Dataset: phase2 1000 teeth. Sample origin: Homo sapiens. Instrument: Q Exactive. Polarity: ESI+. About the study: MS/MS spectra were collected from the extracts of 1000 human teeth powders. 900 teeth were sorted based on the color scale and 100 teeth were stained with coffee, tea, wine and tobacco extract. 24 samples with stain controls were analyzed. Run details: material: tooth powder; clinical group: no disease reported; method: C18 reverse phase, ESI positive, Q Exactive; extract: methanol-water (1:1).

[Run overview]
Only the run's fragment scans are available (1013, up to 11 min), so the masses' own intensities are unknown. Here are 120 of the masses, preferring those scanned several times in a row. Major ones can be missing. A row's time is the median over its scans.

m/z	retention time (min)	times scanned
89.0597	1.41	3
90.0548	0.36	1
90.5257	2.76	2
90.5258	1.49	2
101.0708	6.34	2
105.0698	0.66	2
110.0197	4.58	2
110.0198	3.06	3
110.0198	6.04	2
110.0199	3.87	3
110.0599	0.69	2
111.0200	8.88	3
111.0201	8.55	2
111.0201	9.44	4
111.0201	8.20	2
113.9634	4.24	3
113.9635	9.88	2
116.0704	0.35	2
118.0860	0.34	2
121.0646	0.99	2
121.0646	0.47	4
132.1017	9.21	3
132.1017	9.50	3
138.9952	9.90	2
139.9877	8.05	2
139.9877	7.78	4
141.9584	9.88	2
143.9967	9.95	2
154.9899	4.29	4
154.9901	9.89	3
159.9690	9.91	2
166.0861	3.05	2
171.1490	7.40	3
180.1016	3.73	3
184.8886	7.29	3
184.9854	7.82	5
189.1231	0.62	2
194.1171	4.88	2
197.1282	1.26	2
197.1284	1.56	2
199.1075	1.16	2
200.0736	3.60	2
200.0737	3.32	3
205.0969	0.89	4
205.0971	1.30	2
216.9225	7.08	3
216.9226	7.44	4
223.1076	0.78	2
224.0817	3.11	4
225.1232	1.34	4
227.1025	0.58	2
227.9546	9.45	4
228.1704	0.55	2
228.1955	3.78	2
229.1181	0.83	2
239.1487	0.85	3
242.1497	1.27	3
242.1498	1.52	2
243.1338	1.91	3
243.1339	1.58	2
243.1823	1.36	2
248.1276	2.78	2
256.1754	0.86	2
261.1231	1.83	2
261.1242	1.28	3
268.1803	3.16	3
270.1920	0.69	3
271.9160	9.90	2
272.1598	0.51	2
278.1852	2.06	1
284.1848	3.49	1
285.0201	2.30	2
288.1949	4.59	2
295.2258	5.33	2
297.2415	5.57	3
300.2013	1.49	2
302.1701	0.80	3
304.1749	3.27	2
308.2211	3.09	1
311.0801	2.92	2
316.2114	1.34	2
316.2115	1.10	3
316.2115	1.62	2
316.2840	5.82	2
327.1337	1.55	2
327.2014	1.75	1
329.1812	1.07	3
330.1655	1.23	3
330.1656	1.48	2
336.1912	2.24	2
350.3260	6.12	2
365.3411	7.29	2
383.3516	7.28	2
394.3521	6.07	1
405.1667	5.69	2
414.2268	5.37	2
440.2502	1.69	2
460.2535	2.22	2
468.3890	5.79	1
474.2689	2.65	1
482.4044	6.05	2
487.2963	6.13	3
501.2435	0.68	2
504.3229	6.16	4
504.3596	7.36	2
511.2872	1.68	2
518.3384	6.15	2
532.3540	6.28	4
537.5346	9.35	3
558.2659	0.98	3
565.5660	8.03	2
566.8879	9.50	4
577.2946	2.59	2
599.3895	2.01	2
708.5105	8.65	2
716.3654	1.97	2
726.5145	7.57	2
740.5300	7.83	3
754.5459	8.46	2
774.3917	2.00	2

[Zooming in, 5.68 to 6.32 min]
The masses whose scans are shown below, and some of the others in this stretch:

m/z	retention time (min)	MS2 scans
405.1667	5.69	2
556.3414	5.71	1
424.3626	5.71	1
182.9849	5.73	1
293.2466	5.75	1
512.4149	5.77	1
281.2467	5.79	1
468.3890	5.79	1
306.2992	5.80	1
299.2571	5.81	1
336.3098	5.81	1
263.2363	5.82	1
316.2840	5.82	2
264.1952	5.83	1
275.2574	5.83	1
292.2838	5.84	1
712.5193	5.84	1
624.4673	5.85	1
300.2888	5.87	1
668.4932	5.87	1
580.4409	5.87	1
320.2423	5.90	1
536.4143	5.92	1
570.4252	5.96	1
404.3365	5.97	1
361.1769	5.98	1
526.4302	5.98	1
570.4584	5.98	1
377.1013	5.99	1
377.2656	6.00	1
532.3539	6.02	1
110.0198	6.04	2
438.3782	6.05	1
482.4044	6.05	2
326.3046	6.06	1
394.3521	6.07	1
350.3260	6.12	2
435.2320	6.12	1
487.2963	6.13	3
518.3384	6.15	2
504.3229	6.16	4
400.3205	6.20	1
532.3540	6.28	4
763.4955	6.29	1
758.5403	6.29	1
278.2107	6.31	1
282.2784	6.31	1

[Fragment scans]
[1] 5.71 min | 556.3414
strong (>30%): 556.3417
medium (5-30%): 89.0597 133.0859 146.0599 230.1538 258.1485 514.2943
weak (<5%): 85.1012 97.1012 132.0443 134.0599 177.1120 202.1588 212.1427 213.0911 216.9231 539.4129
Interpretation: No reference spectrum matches. No confident formula. Losses from the precursor: C3H6 to 514.2943. Small ions: 133.0859 C6H13O3+, 97.1012 C7H13+, 89.0597 C4H9O2+, 85.1012 C6H13+.

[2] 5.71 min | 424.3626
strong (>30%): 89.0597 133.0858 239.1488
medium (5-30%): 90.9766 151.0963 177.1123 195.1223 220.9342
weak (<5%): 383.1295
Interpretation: [M+NH4]+ of C22H46O6; probably Laureth-5, CCCCCCCCCCCCOCCOCCOCCOCCOCCO or a near isomer. Estimated probability 0.78. Likely class: Organooxygen compounds.
Candidates for C22H46O6 [M+NH4]+, with the chance of each: Laureth-5, CCCCCCCCCCCCOCCOCCOCCOCCOCCO, p=49%; CCCCCCCCCCC(C)OCCOCCOCCOCCOCCO, p=17%; CCCCCCCCCC(CC)OCCOCCOCCOCCOCCO, p=9%; CCCCCCCC(CCCC)OCCOCCOCCOCCOCCO, p=4%; other, p=21%
Peak formulas, by exact mass: 151.0963 C6H15O4+; 195.1223 C8H19O5+; 239.1488 C10H23O6+

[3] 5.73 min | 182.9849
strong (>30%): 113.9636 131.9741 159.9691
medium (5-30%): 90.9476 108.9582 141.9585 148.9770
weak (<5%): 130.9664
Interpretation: Likely iron adduct ion: FeC5H7N2O2+. Estimated probability 0.91.

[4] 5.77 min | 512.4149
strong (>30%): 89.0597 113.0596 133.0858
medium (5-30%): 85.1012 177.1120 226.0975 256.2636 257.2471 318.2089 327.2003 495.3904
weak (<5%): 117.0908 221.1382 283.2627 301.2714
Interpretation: Tentatively Dodecylheptaglycol, CCCCCCCCCCCCOCCOCCOCCOCCOCCOCCOCCO or a related isomer (C26H54O8, [M+NH4]+). Estimated probability 0.69. Likely class: Organooxygen compounds.
Peak formulas, by exact mass: 85.1012 C6H13+; 89.0597 C4H9O2+; 113.0596 C6H9O2+; 117.0908 C6H13O2+; 133.0858 C6H13O3+; 177.1120 C8H17O4+; 221.1382 C10H21O5+; 256.2636 C16H34NO+; 257.2471 C16H33O2+; 327.2003 C14H31O8+; 495.3904 C26H55O8+ (loss of NH3)

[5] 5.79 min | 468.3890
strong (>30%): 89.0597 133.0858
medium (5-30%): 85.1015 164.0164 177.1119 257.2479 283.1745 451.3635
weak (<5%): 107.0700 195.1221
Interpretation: C24H54NO7+; most likely C24H50O7 as [M+NH4]+. No structure assigned. Estimated probability 0.82.
Candidates for C24H50O7 [M+NH4]+, with the chance of each: Hexaethylene glycol monododecyl ether, CCCCCCCCCCCCOCCOCCOCCOCCOCCOCCO, p=38%; CCCCCCCCCCC(C)OCCOCCOCCOCCOCCOCCO (in silico), p=5%; other, p=57%
Peak formulas, by exact mass: 85.1015 C6H13+; 107.0700 C4H11O3+; 195.1221 C8H19O5+; 257.2479 C16H33O2+; 283.1745 C12H27O7+; 451.3635 C24H51O7+ (loss of NH3)

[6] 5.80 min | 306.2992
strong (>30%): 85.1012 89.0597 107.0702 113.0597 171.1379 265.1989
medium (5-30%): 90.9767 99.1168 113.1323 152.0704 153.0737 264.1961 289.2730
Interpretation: C17H40NO3+; most likely C17H36O3 as [M+NH4]+. No structure assigned. Estimated probability 0.88. Likely class: Organooxygen compounds.
Candidates for C17H36O3 [M+NH4]+, with the chance of each: 2-(2-tridecoxyethoxy)ethanol, CCCCCCCCCCCCCOCCOCCO, p=16%; 2-[2-(11-methyldodecoxy)ethoxy]ethanol, CC(C)CCCCCCCCCCOCCOCCO, p=8%; CCC(C)CCCCCCCCCOCCOCCO (in silico), p=3%; other, p=73%
Peak formulas, by exact mass: 85.1012 C6H13+; 99.1168 C7H15+; 107.0702 C4H11O3+; 113.1323 C8H17+; 289.2730 C17H37O3+ (loss of NH3)

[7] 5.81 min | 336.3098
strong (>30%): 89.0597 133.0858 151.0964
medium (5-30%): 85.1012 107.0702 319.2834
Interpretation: [M+NH4]+ of C18H38O4; probably Triethylene Glycol Monododecyl Ether, CCCCCCCCCCCCOCCOCCOCCO or a near isomer. Estimated probability 0.72. Likely class: Organooxygen compounds.
Peak formulas, by exact mass: 85.1012 C6H13+; 107.0702 C4H11O3+; 151.0964 C6H15O4+; 319.2834 C18H39O4+ (loss of NH3)

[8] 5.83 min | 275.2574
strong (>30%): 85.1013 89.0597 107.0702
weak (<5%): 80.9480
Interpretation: [M+H]+ of C16H34O3; probably 2-(2-dodecoxyethoxy)ethanol, CCCCCCCCCCCCOCCOCCO or a near isomer. Estimated probability 0.76. Likely class: Organooxygen compounds.
Peak formulas, by exact mass: 85.1013 C6H13+; 107.0702 C4H11O3+

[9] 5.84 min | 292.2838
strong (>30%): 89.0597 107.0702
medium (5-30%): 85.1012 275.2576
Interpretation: Appears at about the same time as scan 8, and the two masses fit one molecule, C16H34O3, as [M+H]+ there and [M+NH4]+ here. Tentatively 2-(2-dodecoxyethoxy)ethanol, CCCCCCCCCCCCOCCOCCO or a related isomer (C16H34O3, [M+NH4]+). Estimated probability 0.54. Likely class: Organooxygen compounds.
Peak formulas, by exact mass: 85.1012 C6H13+; 107.0702 C4H11O3+; 275.2576 C16H35O3+ (loss of NH3)

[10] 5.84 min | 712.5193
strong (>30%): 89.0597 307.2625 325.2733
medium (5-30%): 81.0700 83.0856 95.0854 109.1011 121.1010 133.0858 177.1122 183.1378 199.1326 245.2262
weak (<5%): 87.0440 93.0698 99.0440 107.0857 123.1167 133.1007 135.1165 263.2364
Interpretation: C36H74NO12+; most likely C36H70O12 as [M+NH4]+. No structure assigned. Estimated probability 0.75.
Peak formulas, by exact mass: 81.0700 C6H9+; 83.0856 C6H11+; 87.0440 C4H7O2+; 89.0597 C4H9O2+; 93.0698 C7H9+; 95.0854 C7H11+; 99.0440 C5H7O2+; 107.0857 C8H11+; 109.1011 C8H13+; 121.1010 C9H13+; 123.1167 C9H15+; 133.0858 C6H13O3+; 133.1007 C10H13+; 135.1165 C10H15+; 177.1122 C8H17O4+; 183.1378 C11H19O2+; 199.1326 C11H19O3+; 245.2262 C18H29+; 263.2364 C18H31O+; 307.2625 C20H35O2+; 325.2733 C20H37O3+

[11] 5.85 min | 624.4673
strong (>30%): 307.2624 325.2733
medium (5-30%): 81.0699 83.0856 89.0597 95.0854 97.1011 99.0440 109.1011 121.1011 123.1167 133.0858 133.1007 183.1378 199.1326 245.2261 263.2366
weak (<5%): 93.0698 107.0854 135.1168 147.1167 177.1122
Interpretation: C32H66NO10+; most likely C32H62O10 as [M+NH4]+. No structure assigned. Estimated probability 0.90.
Candidates for C32H62O10 [M+NH4]+, with the chance of each: CCCCCCC(O)CC=CCCCCCCCC(=O)OCCOCCOCCOCCOCCOCCOCCO (in silico), p=10%; other, p=90%
Peak formulas, by exact mass: 81.0699 C6H9+; 83.0856 C6H11+; 89.0597 C4H9O2+; 93.0698 C7H9+; 95.0854 C7H11+; 97.1011 C7H13+; 99.0440 C5H7O2+; 107.0854 C8H11+; 109.1011 C8H13+; 121.1011 C9H13+; 123.1167 C9H15+; 133.0858 C6H13O3+; 133.1007 C10H13+; 135.1168 C10H15+; 147.1167 C11H15+; 177.1122 C8H17O4+; 183.1378 C11H19O2+; 199.1326 C11H19O3+; 245.2261 C18H29+; 263.2366 C18H31O+; 307.2624 C20H35O2+; 325.2733 C20H37O3+

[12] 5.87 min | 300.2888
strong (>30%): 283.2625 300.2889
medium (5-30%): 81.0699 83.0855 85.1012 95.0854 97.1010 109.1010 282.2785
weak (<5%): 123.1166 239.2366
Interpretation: [M+H]+ of C18H37NO2; probably Palmitoylethanolamide, CCCCCCCCCCCCCCCC(=O)NCCO or a near isomer. Estimated probability 0.76. Likely class: Organonitrogen compounds.
Peak formulas, by exact mass: 81.0699 C6H9+; 83.0855 C6H11+; 85.1012 C6H13+; 95.0854 C7H11+; 97.1010 C7H13+; 109.1010 C8H13+; 123.1166 C9H15+; 239.2366 C16H31O+ (loss of C2H7NO); 282.2785 C18H36NO+ (loss of H2O); 283.2625 C18H35O2+ (loss of NH3); 300.2889 C18H38NO2+ (precursor)

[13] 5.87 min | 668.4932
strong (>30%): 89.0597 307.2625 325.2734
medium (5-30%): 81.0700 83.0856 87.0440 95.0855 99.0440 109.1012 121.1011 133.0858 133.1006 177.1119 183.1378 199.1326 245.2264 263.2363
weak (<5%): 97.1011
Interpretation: C34H70NO11+; most likely C34H66O11 as [M+NH4]+. No structure assigned. Estimated probability 0.81.
Candidates for C34H66O11 [M+NH4]+, with the chance of each: CCCCCCC(O)CC=CCCCCCCCC(=O)OCCOCCOCCOCCOCCOCCOCCOCCO (in silico), p=13%; other, p=87%
Peak formulas, by exact mass: 81.0700 C6H9+; 83.0856 C6H11+; 87.0440 C4H7O2+; 89.0597 C4H9O2+; 95.0855 C7H11+; 97.1011 C7H13+; 99.0440 C5H7O2+; 109.1012 C8H13+; 121.1011 C9H13+; 133.0858 C6H13O3+; 133.1006 C10H13+; 177.1119 C8H17O4+; 183.1378 C11H19O2+; 199.1326 C11H19O3+; 245.2264 C18H29+; 263.2363 C18H31O+; 307.2625 C20H35O2+; 325.2734 C20H37O3+

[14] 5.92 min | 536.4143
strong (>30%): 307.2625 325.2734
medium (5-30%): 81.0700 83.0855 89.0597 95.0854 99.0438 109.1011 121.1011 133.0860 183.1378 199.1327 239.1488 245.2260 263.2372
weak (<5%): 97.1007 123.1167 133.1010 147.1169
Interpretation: Tentative composition C28H58NO8+. Much of the strong signal is not assigned to this ion.

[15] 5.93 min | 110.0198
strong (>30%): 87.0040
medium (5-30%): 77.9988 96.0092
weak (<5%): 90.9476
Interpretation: Likely inorganic or metal-containing ion. Estimated probability 0.92.

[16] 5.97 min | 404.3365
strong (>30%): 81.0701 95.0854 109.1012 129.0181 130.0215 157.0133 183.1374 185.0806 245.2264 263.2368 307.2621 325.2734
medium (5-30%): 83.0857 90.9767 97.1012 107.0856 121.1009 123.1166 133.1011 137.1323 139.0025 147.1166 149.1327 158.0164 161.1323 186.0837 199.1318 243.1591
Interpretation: C22H46NO5+; most likely C22H42O5 as [M+NH4]+. No structure assigned. Estimated probability 0.90. Likely class: Fatty Acyls.
Candidates for C22H42O5 [M+NH4]+, with the chance of each: 2-(2-hydroxyethoxy)ethyl (Z,12R)-12-hydroxyoctadec-9-enoate, CCCCCCC(O)CC=CCCCCCCCC(=O)OCCOCCO, p=26%; CCCCCCCCC1OC1CCCCCCCC(=O)OCCOCCO (in silico), p=3%; other, p=71%
Peak formulas, by exact mass: 81.0701 C6H9+; 83.0857 C6H11+; 95.0854 C7H11+; 97.1012 C7H13+; 107.0856 C8H11+; 109.1012 C8H13+; 121.1009 C9H13+; 123.1166 C9H15+; 129.0181 C5H5O4+; 133.1011 C10H13+; 137.1323 C10H17+; 147.1166 C11H15+; 149.1327 C11H17+; 161.1323 C12H17+; 183.1374 C11H19O2+; 185.0806 C9H13O4+; 199.1318 C11H19O3+; 307.2621 C20H35O2+; 325.2734 C20H37O3+

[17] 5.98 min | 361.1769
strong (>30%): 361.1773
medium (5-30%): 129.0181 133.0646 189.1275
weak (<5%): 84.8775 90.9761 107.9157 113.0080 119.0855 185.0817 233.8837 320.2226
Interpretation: Tentative composition C22H26NaO3+. This scan alone may not settle the call. Estimated probability 0.70.
Peak formulas, by exact mass: 119.0855 C9H11+; 133.0646 C9H9O+; 189.1275 C13H17O+; 361.1773 C22H26NaO3+ (precursor)

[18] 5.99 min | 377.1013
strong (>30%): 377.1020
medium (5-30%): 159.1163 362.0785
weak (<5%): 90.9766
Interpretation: Tentative composition C22H17O6+. Estimated probability 0.70.
Candidates for C22H16O6 [M+H]+, with the chance of each: 5,7-Dihydroxy-6-methoxy-2-(4-phenoxyphenyl)chromen-4-one, COc1c(O)cc2oc(-c3ccc(Oc4ccccc4)cc3)cc(=O)c2c1O, p=17%; 5,7-dihydroxy-6-methoxy-2-(3-phenoxyphenyl)chromen-4-one, COc1c(O)cc2oc(-c3cccc(Oc4ccccc4)c3)cc(=O)c2c1O, p=5%; COc1ccc(-c2cc(=O)c3c(OC)c4ccoc4c(C=CC=O)c3o2)cc1, p=3%; other, p=75%
Peak formulas, by exact mass: 362.0785 C21H14O6+•; 377.1020 C22H17O6+ (precursor)

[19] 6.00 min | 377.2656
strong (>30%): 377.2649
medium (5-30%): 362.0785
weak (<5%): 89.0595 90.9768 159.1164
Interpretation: Tentative composition C21H38NaO4+.

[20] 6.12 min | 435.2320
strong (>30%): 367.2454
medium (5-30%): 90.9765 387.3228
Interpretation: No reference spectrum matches. Candidate ion formulas, none certain: C19H35N2O9+, score 0.11.

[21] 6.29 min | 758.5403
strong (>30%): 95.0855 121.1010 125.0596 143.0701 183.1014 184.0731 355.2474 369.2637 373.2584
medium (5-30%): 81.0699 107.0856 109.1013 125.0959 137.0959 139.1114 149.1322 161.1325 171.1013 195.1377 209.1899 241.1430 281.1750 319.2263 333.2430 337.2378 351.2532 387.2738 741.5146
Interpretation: The ion is best explained as C41H76NO11+.
Peak formulas, by exact mass: 81.0699 C6H9+; 95.0855 C7H11+; 107.0856 C8H11+; 109.1013 C8H13+; 121.1010 C9H13+; 125.0596 C7H9O2+; 125.0959 C8H13O+; 137.0959 C9H13O+; 139.1114 C9H15O+; 143.0701 C7H11O3+; 149.1322 C11H17+; 161.1325 C12H17+; 171.1013 C9H15O3+; 183.1014 C10H15O3+; 195.1377 C12H19O2+; 209.1899 C14H25O+; 241.1430 C13H21O4+; 281.1750 C16H25O4+; 319.2263 C20H31O3+; 333.2430 C21H33O3+; 337.2378 C20H33O4+; 351.2532 C21H35O4+; 355.2474 C20H35O5+; 369.2637 C21H37O5+; 373.2584 C20H37O6+; 387.2738 C21H39O6+; 741.5146 C41H73O11+ (loss of NH3)

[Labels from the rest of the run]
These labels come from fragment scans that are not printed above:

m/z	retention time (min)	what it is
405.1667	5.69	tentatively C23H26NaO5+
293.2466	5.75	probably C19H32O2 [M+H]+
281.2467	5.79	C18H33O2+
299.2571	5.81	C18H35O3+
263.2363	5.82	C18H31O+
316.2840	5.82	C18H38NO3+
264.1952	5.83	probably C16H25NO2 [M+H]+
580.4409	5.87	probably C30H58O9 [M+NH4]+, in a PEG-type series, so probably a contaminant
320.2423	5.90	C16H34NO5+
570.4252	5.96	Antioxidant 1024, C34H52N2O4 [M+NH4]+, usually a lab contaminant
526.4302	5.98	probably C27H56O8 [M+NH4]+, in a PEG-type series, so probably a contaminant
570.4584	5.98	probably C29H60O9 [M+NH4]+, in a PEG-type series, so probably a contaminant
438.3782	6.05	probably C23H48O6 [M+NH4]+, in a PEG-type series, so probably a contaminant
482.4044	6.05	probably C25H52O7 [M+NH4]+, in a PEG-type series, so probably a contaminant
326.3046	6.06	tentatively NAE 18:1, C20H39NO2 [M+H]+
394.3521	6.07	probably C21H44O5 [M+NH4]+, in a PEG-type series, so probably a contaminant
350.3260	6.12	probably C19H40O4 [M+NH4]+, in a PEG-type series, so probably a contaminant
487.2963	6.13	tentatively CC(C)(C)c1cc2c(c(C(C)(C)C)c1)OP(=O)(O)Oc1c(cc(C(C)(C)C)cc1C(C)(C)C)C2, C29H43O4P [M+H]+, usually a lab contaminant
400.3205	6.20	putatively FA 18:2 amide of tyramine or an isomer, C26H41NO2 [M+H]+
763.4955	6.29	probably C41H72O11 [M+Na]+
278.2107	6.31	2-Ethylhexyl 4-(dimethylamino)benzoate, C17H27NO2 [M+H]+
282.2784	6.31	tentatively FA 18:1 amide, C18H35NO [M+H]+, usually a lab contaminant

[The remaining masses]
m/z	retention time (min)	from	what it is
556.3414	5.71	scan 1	unknown
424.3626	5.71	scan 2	likely Laureth-5 or an isomer, C22H46O6 [M+NH4]+, usually a lab contaminant
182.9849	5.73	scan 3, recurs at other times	probably an iron adduct ion (perhaps background, or a peak's tail)
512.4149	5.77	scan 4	tentatively Dodecylheptaglycol or an isomer, C26H54O8 [M+NH4]+, usually a lab contaminant
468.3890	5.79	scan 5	probably C24H50O7 [M+NH4]+
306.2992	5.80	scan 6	probably C17H36O3 [M+NH4]+, in a PEG-type series, so probably a contaminant
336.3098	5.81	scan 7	likely Triethylene Glycol Monododecyl Ether or an isomer, C18H38O4 [M+NH4]+, usually a lab contaminant
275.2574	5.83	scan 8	likely 2-(2-dodecoxyethoxy)ethanol or an isomer, C16H34O3 [M+H]+, usually a lab contaminant
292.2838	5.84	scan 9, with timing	probably [M+NH4]+ of the molecule that gives 275.2574 (likely 2-(2-dodecoxyethoxy)ethanol or an isomer), usually a lab contaminant
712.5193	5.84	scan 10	probably C36H70O12 [M+NH4]+, in a PEG-type series, so probably a contaminant
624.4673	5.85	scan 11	probably C32H62O10 [M+NH4]+, in a PEG-type series, so probably a contaminant
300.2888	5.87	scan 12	likely Palmitoylethanolamide or an isomer, C18H37NO2 [M+H]+
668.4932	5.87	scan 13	probably C34H66O11 [M+NH4]+, in a PEG-type series, so probably a contaminant
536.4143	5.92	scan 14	tentatively C28H58NO8+ (the spectrum may be mixed), in a PEG-type series, so probably a contaminant
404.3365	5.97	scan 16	probably C22H42O5 [M+NH4]+
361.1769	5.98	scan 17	tentatively C22H26NaO3+
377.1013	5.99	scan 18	tentatively C22H17O6+
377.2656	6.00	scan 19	tentatively C21H38NaO4+
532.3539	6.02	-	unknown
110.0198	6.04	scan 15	probably an inorganic or metal-containing ion
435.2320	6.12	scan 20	unknown
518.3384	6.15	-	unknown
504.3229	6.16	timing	probably [M+NH4]+ of the molecule that gives 487.2963 (C29H43O4P), usually a lab contaminant
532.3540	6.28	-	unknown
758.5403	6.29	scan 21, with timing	probably [M+NH4]+ of the molecule that gives 763.4955 (C41H72O11)

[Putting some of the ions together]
- At 5.83 min, 2 masses probably come from one molecule, likely 2-(2-dodecoxyethoxy)ethanol or an isomer (C16H34O3), usually a lab contaminant: 275.2574 [M+H]+ and 292.2838 [M+NH4]+.
- At 6.13 min, 2 masses probably come from one molecule, tentatively CC(C)(C)c1cc2c(c(C(C)(C)C)c1)OP(=O)(O)Oc1c(cc(C(C)(C)C)cc1C(C)(C)C)C2 (C29H43O4P), usually a lab contaminant: 487.2963 [M+H]+ and 504.3229 [M+NH4]+.
- At 6.29 min, 2 masses probably come from one molecule, C41H72O11: 763.4955 [M+Na]+ and 758.5403 [M+NH4]+.